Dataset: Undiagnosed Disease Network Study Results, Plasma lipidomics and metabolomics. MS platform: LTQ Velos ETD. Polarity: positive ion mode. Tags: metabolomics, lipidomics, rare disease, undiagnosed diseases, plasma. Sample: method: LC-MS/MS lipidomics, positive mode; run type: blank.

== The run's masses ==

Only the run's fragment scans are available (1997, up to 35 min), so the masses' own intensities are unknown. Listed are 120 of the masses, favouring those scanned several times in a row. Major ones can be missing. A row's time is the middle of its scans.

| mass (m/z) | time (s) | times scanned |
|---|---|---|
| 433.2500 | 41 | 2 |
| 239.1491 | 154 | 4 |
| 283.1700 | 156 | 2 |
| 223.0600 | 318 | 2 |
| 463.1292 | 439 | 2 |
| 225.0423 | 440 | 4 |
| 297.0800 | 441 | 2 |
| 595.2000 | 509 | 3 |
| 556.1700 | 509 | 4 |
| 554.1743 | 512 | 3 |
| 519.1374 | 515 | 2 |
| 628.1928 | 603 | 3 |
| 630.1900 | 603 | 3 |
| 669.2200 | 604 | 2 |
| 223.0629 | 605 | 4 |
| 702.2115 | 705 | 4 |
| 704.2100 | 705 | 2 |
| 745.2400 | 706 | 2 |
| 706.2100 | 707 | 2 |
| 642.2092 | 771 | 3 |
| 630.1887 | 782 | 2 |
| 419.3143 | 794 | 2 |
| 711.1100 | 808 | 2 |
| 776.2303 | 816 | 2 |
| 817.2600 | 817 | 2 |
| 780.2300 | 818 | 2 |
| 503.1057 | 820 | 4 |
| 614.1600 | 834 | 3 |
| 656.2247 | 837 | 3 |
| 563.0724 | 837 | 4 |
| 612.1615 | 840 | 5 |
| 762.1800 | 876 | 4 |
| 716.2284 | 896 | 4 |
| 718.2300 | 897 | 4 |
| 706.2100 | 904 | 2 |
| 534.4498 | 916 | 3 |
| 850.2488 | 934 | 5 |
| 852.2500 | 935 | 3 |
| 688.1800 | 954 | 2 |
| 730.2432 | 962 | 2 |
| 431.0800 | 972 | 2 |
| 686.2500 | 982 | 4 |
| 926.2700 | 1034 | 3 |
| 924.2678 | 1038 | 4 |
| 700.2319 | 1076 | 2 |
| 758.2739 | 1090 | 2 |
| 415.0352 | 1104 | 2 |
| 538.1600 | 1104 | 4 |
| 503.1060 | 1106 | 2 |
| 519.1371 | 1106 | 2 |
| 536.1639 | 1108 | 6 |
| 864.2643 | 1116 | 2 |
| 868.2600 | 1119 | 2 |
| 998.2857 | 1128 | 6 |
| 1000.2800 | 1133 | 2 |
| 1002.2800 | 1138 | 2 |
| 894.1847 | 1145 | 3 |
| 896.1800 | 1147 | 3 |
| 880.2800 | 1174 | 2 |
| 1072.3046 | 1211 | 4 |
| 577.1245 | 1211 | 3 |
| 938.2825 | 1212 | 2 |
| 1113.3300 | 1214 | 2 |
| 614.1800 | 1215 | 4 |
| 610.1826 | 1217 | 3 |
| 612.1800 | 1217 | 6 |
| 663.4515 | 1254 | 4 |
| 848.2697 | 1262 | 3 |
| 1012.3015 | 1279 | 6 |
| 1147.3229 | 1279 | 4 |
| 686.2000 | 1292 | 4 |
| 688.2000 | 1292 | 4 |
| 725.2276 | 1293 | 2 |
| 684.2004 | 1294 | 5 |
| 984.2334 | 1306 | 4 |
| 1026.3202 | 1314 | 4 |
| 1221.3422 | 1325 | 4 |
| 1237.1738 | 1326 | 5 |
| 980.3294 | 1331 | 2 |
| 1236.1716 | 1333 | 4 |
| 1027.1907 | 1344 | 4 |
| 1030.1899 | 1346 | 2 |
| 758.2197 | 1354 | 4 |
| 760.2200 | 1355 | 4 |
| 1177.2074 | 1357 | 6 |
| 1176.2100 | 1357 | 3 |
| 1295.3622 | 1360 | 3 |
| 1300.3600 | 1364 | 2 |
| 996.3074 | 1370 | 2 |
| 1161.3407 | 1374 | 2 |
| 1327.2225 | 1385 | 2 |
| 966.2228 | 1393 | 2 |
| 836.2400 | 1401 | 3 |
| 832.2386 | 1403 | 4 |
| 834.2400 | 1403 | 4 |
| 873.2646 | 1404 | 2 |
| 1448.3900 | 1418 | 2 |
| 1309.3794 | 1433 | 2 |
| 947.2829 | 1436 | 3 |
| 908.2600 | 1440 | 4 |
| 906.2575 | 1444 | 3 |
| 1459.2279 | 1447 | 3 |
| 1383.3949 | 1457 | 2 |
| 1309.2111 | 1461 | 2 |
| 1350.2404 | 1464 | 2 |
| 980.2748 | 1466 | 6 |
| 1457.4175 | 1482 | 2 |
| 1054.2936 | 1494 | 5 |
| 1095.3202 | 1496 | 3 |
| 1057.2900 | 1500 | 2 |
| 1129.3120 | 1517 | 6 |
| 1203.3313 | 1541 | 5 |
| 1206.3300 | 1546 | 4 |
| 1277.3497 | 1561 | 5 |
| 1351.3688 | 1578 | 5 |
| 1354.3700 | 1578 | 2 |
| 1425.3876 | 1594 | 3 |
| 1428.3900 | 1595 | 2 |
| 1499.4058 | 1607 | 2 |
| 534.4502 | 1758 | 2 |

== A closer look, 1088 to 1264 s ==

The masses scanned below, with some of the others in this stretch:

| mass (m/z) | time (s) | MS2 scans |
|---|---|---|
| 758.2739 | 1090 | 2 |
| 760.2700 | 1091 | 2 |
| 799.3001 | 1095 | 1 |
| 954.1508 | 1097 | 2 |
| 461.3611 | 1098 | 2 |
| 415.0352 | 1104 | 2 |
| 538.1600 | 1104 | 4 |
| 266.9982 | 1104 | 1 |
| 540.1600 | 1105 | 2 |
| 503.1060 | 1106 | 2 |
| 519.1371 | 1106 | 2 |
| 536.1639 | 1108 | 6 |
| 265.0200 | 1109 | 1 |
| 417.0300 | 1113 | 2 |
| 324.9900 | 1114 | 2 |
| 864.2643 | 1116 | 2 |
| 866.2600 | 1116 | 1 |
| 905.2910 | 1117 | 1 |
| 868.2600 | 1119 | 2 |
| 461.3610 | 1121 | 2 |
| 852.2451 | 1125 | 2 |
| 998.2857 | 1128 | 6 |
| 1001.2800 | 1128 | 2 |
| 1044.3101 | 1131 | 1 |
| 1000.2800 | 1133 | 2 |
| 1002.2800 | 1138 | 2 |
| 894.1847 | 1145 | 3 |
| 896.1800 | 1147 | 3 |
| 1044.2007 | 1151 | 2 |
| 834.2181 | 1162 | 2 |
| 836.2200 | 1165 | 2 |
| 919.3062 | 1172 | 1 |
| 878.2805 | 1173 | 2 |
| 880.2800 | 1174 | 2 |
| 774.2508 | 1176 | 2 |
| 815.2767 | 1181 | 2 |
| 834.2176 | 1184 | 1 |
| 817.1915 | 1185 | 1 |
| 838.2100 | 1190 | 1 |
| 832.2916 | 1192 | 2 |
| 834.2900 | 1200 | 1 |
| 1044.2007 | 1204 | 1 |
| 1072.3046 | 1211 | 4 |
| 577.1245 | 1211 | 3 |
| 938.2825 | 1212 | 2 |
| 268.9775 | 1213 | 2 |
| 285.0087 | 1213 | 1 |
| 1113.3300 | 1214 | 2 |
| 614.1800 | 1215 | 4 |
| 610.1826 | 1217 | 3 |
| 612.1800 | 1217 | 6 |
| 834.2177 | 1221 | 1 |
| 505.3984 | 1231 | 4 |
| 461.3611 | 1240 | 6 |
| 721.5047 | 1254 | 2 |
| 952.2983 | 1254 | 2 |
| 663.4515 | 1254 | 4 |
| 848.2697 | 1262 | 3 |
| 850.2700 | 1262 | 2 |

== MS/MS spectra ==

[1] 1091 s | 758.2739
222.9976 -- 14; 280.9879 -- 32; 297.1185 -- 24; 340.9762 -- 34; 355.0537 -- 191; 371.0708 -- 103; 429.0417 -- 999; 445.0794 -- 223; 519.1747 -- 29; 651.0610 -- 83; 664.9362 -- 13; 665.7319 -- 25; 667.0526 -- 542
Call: Likely siloxane background ion. This scan alone may not settle the call. Estimated probability 0.93.

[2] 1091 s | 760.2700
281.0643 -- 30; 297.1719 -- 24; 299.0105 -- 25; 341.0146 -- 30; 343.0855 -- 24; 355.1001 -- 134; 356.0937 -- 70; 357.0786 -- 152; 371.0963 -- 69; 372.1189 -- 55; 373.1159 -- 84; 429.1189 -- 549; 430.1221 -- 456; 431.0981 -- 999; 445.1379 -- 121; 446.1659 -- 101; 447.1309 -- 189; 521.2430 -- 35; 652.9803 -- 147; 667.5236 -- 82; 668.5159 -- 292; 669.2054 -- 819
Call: Likely siloxane background ion. This scan alone may not settle the call. Estimated probability 0.93.

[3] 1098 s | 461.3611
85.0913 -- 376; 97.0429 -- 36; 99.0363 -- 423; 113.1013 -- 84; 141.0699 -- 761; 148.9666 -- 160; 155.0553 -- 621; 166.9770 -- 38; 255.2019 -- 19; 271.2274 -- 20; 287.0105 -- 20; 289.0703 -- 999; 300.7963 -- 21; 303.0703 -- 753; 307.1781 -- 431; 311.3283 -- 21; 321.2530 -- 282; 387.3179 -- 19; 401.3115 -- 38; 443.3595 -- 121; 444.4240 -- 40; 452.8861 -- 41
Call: Ion formula C29H49O4+; adduct and structure open. This scan alone may not settle the call. Much of the strong signal is not assigned to this ion.

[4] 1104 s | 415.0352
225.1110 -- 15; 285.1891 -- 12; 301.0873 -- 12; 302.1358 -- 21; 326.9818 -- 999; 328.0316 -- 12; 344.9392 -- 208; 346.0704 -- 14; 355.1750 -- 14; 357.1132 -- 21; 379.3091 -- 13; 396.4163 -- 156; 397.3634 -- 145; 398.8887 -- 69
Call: Likely inorganic or metal-containing ion. This scan alone may not settle the call. Estimated probability 0.78.

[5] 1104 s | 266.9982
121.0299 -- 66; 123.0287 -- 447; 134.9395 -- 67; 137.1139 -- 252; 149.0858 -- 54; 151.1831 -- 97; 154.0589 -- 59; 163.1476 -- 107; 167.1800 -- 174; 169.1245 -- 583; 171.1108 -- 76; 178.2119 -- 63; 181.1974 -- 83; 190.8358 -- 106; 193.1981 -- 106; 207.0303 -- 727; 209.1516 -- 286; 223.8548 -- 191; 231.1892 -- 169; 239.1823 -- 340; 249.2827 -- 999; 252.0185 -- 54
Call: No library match. No formula scored well.

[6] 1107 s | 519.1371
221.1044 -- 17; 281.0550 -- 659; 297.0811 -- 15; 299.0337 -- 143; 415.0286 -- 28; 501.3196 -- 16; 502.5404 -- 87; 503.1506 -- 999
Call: Likely siloxane background ion. This scan alone may not settle the call. Estimated probability 0.93.

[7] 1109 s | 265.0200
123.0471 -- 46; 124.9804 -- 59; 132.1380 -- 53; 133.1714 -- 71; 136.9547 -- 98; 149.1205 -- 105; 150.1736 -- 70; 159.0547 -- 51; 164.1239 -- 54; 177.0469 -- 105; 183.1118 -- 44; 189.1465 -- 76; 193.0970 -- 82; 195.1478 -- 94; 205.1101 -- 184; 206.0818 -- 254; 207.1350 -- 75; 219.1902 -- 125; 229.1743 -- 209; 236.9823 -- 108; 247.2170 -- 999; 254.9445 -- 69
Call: Likely inorganic or metal-containing ion. This scan alone may not settle the call. Estimated probability 0.56.

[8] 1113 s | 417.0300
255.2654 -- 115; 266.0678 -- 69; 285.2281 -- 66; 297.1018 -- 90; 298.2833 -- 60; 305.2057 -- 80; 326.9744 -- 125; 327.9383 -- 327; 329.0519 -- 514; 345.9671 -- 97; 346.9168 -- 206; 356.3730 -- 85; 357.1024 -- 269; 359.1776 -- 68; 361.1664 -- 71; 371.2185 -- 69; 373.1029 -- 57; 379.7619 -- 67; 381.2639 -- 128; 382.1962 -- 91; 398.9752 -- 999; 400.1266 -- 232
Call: Likely inorganic or metal-containing ion. This scan alone may not settle the call. Estimated probability 0.76.

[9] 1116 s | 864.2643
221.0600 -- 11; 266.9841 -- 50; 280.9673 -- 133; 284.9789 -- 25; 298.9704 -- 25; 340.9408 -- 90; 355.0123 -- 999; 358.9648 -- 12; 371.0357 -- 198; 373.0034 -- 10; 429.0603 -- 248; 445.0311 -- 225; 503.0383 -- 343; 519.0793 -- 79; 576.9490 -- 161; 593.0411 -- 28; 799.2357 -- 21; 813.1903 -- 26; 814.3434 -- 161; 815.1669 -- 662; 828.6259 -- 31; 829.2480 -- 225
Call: Likely siloxane background ion. This scan alone may not settle the call. Estimated probability 0.93.

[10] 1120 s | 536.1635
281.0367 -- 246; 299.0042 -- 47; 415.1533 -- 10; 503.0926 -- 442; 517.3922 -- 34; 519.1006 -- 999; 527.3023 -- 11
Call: Likely siloxane background ion. This scan alone may not settle the call. Estimated probability 0.93.

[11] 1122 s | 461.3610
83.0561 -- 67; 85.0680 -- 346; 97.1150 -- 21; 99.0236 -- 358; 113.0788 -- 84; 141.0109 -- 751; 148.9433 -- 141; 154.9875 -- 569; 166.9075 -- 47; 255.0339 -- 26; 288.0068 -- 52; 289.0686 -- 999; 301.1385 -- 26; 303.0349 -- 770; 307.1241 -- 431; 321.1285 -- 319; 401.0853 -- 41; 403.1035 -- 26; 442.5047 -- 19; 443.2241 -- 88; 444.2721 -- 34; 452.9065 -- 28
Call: Ion formula C29H49O4+; adduct and structure open. This scan alone may not settle the call. Much of the strong signal is not assigned to this ion.

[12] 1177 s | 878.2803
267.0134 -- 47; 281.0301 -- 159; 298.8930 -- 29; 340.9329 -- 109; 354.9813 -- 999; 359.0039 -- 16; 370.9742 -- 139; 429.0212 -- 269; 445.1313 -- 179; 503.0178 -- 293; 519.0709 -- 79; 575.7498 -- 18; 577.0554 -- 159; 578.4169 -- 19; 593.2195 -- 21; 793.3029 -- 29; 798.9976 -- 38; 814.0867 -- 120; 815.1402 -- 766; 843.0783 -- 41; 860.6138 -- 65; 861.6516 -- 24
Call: Likely siloxane background ion. This scan alone may not settle the call. Estimated probability 0.92.

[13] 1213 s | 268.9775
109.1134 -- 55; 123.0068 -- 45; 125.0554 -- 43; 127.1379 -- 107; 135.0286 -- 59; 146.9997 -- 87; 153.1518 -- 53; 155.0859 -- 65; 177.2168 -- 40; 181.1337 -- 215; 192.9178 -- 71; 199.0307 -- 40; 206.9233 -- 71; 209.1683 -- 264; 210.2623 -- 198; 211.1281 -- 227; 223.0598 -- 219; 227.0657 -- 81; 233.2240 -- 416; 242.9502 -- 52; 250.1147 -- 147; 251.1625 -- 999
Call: Likely inorganic or metal-containing ion. This scan alone may not settle the call. Estimated probability 0.70.

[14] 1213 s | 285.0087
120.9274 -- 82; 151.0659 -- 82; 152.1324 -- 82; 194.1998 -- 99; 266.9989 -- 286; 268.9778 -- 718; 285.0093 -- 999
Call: Formula only (level 4): ion C10H13BrF3O+; adduct uncertain.
Peak formulas, by exact mass: 285.0093 = C10H13BrF3O+ precursor; 268.9778 = C9H9BrF3O+ (CH4 lost); 266.9989 = C10H11BrF3+ (H2O lost); 120.9274 = C2H2BrO+ (C8H11F3 lost)

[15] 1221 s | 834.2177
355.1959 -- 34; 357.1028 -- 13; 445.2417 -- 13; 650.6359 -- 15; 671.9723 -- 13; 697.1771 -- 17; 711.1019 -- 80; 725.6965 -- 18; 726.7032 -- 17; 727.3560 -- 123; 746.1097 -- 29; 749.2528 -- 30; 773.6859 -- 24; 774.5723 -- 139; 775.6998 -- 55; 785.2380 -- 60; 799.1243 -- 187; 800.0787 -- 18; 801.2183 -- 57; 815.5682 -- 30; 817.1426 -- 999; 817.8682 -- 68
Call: Likely siloxane background ion. This scan alone may not settle the call. Estimated probability 0.93.

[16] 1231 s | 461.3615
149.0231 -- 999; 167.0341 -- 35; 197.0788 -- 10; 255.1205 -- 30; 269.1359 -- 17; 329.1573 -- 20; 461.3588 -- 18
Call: Ion C29H49O4+, likely [M+H]+ of C29H48O4; structure open. Estimated probability 0.98. Class: Benzene and substituted derivatives.
Peak formulas, by exact mass: 461.3588 = C29H49O4+ precursor; 149.0231 = C8H5O3+
Structure candidates for C29H48O4 [M+H]+, most likely first: 1-O-decyl 2-O-undecyl benzene-1,2-dicarboxylate, CCCCCCCCCCCOC(=O)c1ccccc1C(=O)OCCCCCCCCCC, p=23%; 2-henicosoxycarbonylbenzoic acid, CCCCCCCCCCCCCCCCCCCCCOC(=O)c1ccccc1C(=O)O, p=11%; none of these, p=66%

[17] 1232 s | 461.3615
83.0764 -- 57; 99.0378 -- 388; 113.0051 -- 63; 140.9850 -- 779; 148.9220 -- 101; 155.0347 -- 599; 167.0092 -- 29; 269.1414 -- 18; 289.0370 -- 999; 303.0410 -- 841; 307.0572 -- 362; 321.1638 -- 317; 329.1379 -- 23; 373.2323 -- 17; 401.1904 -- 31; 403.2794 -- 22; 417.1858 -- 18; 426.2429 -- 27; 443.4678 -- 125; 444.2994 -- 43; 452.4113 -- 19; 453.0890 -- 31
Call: Ion formula C29H49O4+; adduct and structure open. This scan alone may not settle the call. Much of the strong signal is not assigned to this ion.

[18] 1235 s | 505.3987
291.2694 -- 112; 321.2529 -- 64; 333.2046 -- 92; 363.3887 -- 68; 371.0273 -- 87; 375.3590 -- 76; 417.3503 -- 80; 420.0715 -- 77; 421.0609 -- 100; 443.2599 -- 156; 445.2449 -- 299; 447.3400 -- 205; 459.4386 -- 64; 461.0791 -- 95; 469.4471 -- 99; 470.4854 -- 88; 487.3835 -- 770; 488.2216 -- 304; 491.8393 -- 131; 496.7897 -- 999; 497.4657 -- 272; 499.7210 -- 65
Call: Ion formula probably C30H53N2O4+. Much of the strong signal is not assigned to this ion.

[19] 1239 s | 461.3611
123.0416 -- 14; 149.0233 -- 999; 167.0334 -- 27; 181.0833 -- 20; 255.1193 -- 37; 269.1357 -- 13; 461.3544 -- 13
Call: Ion C29H49O4+, likely [M+H]+ of C29H48O4; structure open. Estimated probability 0.98. Class: Benzene and substituted derivatives.
Peak formulas, by exact mass: 149.0233 = C8H5O3+
Structure candidates for C29H48O4 [M+H]+, most likely first: 1-O-decyl 2-O-undecyl benzene-1,2-dicarboxylate, CCCCCCCCCCCOC(=O)c1ccccc1C(=O)OCCCCCCCCCC, p=23%; 2-henicosoxycarbonylbenzoic acid, CCCCCCCCCCCCCCCCCCCCCOC(=O)c1ccccc1C(=O)O, p=11%; none of these, p=66%

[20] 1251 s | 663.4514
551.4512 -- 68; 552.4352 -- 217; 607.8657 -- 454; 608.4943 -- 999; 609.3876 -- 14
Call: Ion formula C42H64O4P+; adduct and structure open. This scan alone may not settle the call. Much of the strong signal is not assigned to this ion.

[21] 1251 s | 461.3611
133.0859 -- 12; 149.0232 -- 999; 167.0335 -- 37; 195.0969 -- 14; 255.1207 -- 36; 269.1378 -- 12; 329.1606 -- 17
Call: Ion C29H49O4+, likely [M+H]+ of C29H48O4; structure open. Estimated probability 0.98. Class: Benzene and substituted derivatives.
Peak formulas, by exact mass: 149.0232 = C8H5O3+
Structure candidates for C29H48O4 [M+H]+, most likely first: 1-O-decyl 2-O-undecyl benzene-1,2-dicarboxylate, CCCCCCCCCCCOC(=O)c1ccccc1C(=O)OCCCCCCCCCC, p=23%; 2-henicosoxycarbonylbenzoic acid, CCCCCCCCCCCCCCCCCCCCCOC(=O)c1ccccc1C(=O)O, p=11%; none of these, p=66%

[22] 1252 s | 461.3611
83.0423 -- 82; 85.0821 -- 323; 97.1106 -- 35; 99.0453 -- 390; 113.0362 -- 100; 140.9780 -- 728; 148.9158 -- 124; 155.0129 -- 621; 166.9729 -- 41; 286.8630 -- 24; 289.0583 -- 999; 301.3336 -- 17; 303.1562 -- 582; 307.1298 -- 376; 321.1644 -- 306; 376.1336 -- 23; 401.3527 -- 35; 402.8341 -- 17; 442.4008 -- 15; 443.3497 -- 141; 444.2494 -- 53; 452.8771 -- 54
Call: Ion formula C29H49O4+; adduct and structure open. This scan alone may not settle the call. Much of the strong signal is not assigned to this ion.

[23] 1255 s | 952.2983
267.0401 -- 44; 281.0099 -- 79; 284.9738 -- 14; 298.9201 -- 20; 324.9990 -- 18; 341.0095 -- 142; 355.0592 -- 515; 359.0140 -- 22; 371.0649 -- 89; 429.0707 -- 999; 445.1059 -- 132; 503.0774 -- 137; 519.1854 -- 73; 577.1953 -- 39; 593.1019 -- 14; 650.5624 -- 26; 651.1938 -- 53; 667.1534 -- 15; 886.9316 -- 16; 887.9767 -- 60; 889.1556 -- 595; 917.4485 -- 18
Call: Likely siloxane background ion. This scan alone may not settle the call. Estimated probability 0.93.

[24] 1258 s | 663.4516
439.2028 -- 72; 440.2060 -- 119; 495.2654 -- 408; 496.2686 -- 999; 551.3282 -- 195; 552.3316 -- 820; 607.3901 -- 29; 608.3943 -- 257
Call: Likely Tris(2,4-di-tert-butylphenyl)phosphate, CC(C)(C)c1ccc(OP(=O)(Oc2ccc(C(C)(C)C)cc2C(C)(C)C)Oc2ccc(C(C)(C)C)cc2C(C)(C)C)c(C(C)(C)C)c1 (C42H63O4P, [M+H]+).

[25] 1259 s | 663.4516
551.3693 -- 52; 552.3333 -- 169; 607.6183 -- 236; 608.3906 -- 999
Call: Ion formula C42H64O4P+; adduct and structure open. This scan alone may not settle the call. Much of the strong signal is not assigned to this ion.

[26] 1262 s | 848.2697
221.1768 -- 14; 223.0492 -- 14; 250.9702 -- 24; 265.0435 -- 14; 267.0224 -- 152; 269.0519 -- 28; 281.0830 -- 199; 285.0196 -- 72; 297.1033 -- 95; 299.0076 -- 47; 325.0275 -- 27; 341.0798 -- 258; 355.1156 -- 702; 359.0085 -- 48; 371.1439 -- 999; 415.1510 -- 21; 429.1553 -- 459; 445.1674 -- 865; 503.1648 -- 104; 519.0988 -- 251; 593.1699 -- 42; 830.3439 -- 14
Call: Likely siloxane background ion. This scan alone may not settle the call. Estimated probability 0.93.

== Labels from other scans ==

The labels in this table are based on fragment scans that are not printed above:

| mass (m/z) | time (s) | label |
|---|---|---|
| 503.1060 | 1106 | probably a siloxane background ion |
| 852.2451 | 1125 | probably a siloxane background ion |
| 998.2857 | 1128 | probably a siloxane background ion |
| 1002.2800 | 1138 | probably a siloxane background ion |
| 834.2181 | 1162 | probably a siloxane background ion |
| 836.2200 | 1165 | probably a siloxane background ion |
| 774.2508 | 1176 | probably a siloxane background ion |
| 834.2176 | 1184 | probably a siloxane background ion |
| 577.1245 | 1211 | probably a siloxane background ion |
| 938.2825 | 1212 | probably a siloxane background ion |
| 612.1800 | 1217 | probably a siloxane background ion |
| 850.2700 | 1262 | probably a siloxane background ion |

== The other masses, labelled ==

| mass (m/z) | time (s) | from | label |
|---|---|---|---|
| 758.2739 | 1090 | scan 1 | probably a siloxane background ion |
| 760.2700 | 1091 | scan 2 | probably a siloxane background ion |
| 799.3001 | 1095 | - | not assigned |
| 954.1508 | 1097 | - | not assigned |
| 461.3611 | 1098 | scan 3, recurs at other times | probably C29H49O4+ (the spectrum may be mixed) (perhaps background, or a peak's tail) |
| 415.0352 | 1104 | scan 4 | probably an inorganic or metal-containing ion |
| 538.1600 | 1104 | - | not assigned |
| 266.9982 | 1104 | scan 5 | not assigned |
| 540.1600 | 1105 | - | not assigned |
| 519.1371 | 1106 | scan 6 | probably a siloxane background ion |
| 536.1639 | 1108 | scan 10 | probably a siloxane background ion |
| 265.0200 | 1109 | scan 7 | probably an inorganic or metal-containing ion |
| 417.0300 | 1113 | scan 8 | probably an inorganic or metal-containing ion |
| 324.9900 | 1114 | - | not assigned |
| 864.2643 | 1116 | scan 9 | probably a siloxane background ion |
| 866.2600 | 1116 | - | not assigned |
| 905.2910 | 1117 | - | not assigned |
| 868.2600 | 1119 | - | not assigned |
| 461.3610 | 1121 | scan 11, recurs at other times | probably C29H49O4+ (the spectrum may be mixed) (perhaps background, or a peak's tail) |
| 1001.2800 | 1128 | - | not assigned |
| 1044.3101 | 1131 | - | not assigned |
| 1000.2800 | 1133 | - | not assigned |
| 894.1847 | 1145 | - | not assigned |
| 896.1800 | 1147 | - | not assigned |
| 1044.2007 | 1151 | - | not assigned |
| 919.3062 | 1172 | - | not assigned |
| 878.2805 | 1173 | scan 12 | probably a siloxane background ion |
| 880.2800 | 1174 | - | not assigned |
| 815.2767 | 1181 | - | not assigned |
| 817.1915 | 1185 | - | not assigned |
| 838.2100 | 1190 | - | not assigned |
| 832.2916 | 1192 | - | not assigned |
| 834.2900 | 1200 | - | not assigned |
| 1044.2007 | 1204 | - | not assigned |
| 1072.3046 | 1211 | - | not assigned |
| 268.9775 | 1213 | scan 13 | probably an inorganic or metal-containing ion |
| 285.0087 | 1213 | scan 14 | C10H13BrF3O+ |
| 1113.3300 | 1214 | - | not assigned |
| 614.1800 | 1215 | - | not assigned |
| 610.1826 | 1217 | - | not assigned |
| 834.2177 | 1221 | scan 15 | probably a siloxane background ion |
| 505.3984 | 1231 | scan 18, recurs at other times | tentatively C30H53N2O4+ (the spectrum may be mixed) (perhaps background, or a peak's tail) |
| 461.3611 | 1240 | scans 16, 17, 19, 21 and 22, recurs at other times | probably C29H48O4 [M+H]+ (perhaps background, or a peak's tail) |
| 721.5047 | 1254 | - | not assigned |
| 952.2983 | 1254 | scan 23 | probably a siloxane background ion |
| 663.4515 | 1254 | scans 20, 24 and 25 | likely Tris(2,4-di-tert-butylphenyl)phosphate, C42H63O4P [M+H]+, usually a lab contaminant |
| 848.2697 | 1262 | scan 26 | probably a siloxane background ion |